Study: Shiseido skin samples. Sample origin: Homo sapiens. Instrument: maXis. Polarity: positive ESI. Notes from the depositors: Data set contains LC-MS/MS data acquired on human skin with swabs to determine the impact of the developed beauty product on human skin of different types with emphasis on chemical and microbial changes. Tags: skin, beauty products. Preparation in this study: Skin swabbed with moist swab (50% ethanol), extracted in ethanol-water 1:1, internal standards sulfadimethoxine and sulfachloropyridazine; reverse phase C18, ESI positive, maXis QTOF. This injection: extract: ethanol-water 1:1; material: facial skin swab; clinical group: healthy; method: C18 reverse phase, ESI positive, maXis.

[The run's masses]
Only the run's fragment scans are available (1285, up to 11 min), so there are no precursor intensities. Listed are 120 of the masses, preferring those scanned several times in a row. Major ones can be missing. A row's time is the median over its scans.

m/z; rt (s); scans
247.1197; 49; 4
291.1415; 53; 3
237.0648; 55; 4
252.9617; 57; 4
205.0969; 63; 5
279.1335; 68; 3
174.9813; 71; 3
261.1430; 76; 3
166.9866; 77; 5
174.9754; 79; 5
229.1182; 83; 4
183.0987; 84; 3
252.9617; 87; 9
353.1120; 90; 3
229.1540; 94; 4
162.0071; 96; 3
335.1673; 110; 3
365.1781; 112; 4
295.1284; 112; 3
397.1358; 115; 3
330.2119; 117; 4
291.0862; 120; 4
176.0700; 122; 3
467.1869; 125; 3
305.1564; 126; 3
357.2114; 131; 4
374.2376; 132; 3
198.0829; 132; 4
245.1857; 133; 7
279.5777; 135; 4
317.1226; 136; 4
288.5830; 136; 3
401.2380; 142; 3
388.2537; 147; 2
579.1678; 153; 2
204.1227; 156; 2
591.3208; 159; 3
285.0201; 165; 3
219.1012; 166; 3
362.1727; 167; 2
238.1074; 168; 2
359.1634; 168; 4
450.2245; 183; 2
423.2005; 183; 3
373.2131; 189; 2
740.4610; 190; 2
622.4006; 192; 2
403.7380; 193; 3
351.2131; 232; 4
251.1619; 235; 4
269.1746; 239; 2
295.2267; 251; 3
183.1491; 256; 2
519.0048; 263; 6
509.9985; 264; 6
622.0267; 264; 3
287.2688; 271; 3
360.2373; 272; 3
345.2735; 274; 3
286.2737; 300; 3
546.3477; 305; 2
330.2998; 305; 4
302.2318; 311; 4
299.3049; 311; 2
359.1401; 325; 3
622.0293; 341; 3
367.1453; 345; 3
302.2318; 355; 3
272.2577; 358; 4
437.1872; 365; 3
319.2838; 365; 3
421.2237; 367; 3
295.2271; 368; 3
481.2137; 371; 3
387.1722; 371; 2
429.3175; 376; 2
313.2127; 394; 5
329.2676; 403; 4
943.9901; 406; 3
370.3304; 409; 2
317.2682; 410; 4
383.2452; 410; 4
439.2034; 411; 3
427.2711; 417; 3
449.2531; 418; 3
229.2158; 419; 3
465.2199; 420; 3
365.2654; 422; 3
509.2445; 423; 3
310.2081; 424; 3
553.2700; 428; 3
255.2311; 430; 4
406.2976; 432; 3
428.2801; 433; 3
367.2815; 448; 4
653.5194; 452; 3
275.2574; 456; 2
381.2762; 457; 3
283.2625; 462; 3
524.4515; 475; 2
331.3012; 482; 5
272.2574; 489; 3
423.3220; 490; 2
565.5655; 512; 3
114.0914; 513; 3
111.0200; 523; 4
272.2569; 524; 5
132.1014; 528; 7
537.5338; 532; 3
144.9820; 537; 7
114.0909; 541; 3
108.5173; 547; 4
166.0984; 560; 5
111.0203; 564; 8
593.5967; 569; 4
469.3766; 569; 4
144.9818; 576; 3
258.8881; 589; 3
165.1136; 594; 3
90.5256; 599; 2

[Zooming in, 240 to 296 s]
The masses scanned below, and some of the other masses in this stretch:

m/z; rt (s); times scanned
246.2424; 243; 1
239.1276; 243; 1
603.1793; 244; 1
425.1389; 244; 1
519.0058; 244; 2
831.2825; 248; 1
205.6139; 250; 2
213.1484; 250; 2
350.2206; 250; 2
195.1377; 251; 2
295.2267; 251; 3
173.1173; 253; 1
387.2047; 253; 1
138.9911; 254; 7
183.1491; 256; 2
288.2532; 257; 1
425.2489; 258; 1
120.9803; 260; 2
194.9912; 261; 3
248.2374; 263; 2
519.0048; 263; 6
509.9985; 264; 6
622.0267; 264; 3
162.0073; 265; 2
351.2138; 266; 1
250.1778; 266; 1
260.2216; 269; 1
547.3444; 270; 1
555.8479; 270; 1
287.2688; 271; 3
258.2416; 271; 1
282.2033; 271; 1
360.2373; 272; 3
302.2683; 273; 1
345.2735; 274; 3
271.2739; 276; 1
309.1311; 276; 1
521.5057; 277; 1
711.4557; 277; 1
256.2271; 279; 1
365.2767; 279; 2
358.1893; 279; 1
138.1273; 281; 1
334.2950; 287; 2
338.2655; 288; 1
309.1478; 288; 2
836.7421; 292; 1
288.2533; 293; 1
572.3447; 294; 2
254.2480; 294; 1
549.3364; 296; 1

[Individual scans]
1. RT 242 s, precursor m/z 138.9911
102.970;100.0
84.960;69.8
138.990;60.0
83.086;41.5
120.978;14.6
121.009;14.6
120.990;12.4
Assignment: Likely calcium adduct ion: CaCH7O5+.

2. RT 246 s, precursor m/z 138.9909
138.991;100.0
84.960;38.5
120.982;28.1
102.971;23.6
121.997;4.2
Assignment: Likely calcium adduct ion: CaCH7O5+.

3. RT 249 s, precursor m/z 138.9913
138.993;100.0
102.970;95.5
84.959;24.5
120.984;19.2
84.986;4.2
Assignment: Likely calcium adduct ion: CaCH7O5+.

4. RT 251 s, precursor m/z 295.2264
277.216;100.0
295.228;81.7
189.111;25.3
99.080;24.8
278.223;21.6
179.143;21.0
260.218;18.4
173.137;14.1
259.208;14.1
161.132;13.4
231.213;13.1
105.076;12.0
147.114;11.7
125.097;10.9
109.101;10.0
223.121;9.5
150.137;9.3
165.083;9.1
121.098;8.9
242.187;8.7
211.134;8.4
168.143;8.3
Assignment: Neutral losses: H2O to 277.216. Peaks explained: 277.216 C18H29O2+, 99.080 C6H11O+. Composition C18H31O3+; not identified further.

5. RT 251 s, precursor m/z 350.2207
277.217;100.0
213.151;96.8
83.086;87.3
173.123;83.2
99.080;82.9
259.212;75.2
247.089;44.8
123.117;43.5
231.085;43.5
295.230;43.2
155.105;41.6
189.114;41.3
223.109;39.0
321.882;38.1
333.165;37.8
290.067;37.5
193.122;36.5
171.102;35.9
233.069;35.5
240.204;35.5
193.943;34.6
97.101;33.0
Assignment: Low-mass fragments fit 97.101 C7H13+, 83.086 C6H11+. No confident formula. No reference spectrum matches.

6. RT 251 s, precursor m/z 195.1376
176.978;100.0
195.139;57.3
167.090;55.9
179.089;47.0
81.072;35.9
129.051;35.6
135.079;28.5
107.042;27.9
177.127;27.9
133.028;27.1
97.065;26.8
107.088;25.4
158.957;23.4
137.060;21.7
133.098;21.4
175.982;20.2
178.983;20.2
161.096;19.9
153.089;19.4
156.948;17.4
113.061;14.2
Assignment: Neutral losses: H2O to 177.127, C3H6 to 153.089. Composition C12H19O2+; not identified further. A better scan would help confirm this. Some main peaks are unassigned, so the spectrum may be mixed.

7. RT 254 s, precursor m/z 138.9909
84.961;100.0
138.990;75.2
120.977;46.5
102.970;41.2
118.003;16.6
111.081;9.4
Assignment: Reads as inorganic or metal-containing ion.

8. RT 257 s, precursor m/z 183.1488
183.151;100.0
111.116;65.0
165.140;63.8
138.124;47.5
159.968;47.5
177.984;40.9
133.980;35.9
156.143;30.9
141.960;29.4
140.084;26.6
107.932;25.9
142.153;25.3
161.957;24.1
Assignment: Neutral losses: H2O to 165.140. Ion formula probably C10H19N2O+. A better scan would help confirm this.

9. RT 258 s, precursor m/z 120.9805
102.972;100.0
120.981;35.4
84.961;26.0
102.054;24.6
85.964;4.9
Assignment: Likely calcium adduct ion: CaCH5O4+. A better scan would help confirm this.

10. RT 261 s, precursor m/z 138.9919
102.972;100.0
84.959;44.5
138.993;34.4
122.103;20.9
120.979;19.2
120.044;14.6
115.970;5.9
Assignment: Likely calcium adduct ion: CaCH7O5+.

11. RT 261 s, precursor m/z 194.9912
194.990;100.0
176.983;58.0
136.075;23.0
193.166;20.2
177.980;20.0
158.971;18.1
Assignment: Neutral losses: 2 H2O to 158.971. Ion formula probably C6H4NaO6+. A better scan would help confirm this.

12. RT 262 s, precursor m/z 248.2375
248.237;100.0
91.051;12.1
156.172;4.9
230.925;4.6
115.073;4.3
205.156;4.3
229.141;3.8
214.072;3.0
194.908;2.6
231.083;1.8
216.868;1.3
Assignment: Composition C17H30N+; not identified further. A better scan would help confirm this.

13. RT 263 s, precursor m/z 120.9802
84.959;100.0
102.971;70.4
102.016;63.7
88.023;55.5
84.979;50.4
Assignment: Likely calcium adduct ion: CaCH5O4+. A better scan would help confirm this.

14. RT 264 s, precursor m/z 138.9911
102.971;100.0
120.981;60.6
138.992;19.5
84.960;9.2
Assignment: Likely calcium adduct ion: CaCH7O5+.

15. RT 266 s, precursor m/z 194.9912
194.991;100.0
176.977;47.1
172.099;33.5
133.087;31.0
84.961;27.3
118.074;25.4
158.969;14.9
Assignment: Neutral losses: 2 H2O to 158.969. Ion formula probably C6H4NaO6+. A better scan would help confirm this.

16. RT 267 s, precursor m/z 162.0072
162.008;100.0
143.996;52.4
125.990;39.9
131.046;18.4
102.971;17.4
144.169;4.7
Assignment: Reads as inorganic or metal-containing ion. A better scan would help confirm this.

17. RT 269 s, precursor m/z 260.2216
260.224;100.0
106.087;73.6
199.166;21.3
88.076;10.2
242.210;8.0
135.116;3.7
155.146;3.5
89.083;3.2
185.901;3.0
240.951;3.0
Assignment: Neutral losses: H2O to 242.210. Fragment formulas: 106.087 C4H12NO2+, 88.076 C4H10NO+. Likely N,N-bis(2-hydroxyethyl)decanamide, CCCCCCCCCC(=O)N(CCO)CCO (C14H29NO3, [M+H]+).
Possible structures for C14H29NO3 [M+H]+ (probability): N,N-bis(2-hydroxyethyl)decanamide, CCCCCCCCCC(=O)N(CCO)CCO (75%) | not listed (25%)

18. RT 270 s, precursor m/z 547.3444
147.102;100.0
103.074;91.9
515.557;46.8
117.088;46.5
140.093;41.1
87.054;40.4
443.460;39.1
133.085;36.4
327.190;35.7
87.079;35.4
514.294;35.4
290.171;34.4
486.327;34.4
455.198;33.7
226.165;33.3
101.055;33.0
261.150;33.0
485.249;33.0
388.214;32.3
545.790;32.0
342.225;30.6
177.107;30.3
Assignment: Low-mass fragments fit 87.054 C3H7N2O+. No confident formula. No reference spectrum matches.

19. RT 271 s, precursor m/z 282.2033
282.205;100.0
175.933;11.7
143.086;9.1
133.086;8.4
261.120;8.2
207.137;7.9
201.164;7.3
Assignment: Comes out with scan 17, and the two masses fit one molecule, C14H29NO3, as [M+H]+ there and [M+Na]+ here. So this ion is probably C14H29NNaO3+.

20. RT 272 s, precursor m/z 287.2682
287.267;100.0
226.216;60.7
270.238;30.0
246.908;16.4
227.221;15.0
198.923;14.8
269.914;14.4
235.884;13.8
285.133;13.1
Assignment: Ion formula probably C16H35N2O2+. A better scan would help confirm this.

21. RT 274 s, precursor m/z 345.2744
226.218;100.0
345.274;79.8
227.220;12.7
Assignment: Ion formula probably C18H37N2O4+. A better scan would help confirm this.
Possible structures for C18H36N2O4 [M+H]+ (probability): CCCCCCCCCCCC(=O)NCCN(CCO)CC(=O)O (32%) | not listed (68%)

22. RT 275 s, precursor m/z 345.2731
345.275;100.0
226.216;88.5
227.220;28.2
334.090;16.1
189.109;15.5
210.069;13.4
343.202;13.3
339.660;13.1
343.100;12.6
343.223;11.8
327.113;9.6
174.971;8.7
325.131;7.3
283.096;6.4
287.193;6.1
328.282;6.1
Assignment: Ion formula probably C18H37N2O4+. A better scan would help confirm this.

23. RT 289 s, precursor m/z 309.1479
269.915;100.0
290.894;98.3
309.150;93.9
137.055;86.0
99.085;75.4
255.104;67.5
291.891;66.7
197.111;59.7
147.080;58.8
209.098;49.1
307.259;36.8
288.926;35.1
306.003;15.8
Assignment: Ion formula probably C20H21O3+. A better scan would help confirm this. Some main peaks are unassigned, so the spectrum may be mixed.

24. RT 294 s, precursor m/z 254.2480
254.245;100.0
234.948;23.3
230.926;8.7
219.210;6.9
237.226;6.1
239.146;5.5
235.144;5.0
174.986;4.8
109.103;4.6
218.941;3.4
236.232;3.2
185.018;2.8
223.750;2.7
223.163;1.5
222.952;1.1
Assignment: Neutral losses: H2O + NH3 to 219.210. Ion formula probably C16H32NO+. This ion alone may not settle the call.

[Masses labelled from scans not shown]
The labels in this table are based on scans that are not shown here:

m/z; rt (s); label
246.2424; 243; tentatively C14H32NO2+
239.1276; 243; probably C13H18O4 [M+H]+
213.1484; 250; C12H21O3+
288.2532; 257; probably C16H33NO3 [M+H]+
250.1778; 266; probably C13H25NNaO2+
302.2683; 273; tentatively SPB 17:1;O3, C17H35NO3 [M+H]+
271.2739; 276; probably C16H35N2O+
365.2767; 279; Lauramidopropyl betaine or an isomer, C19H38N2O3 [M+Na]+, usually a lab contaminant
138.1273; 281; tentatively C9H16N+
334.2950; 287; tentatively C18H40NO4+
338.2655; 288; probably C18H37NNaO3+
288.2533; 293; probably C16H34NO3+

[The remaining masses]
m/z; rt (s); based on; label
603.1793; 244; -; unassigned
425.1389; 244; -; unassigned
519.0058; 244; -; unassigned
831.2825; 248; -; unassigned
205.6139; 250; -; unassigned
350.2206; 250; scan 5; unassigned
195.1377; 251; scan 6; probably C12H19O2+ (the spectrum may be mixed)
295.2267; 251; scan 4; C18H31O3+
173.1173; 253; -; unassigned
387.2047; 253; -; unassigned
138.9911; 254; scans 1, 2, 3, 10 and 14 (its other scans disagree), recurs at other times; probably a calcium adduct ion (perhaps background, or a peak's tail)
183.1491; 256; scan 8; tentatively C10H19N2O+
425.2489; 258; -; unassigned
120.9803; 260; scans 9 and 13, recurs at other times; probably a calcium adduct ion (perhaps background, or a peak's tail)
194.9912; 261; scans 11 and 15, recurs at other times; tentatively C6H4NaO6+ (perhaps background, or a peak's tail)
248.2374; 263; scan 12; probably C17H30N+
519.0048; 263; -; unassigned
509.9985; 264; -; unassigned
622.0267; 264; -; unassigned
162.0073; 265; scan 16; probably an inorganic or metal-containing ion
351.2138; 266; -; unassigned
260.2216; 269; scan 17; likely N,N-bis(2-hydroxyethyl)decanamide, C14H29NO3 [M+H]+, usually a lab contaminant
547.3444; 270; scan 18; unassigned
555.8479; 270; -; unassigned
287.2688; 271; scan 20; tentatively C16H35N2O2+
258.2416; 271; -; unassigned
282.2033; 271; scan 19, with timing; probably [M+Na]+ of the molecule that gives 260.2216 (likely N,N-bis(2-hydroxyethyl)decanamide), usually a lab contaminant
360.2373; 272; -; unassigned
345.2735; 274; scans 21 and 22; tentatively C18H37N2O4+
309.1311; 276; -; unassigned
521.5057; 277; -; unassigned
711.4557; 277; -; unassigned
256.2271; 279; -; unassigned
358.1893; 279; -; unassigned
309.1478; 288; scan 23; tentatively C20H21O3+ (the spectrum may be mixed)
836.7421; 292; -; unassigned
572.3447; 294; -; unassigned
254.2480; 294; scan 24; tentatively C16H32NO+
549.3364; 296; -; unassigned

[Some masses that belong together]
- At 269 s, 2 masses probably come from one molecule, likely N,N-bis(2-hydroxyethyl)decanamide (C14H29NO3), usually a lab contaminant: 260.2216 [M+H]+ and 282.2033 [M+Na]+.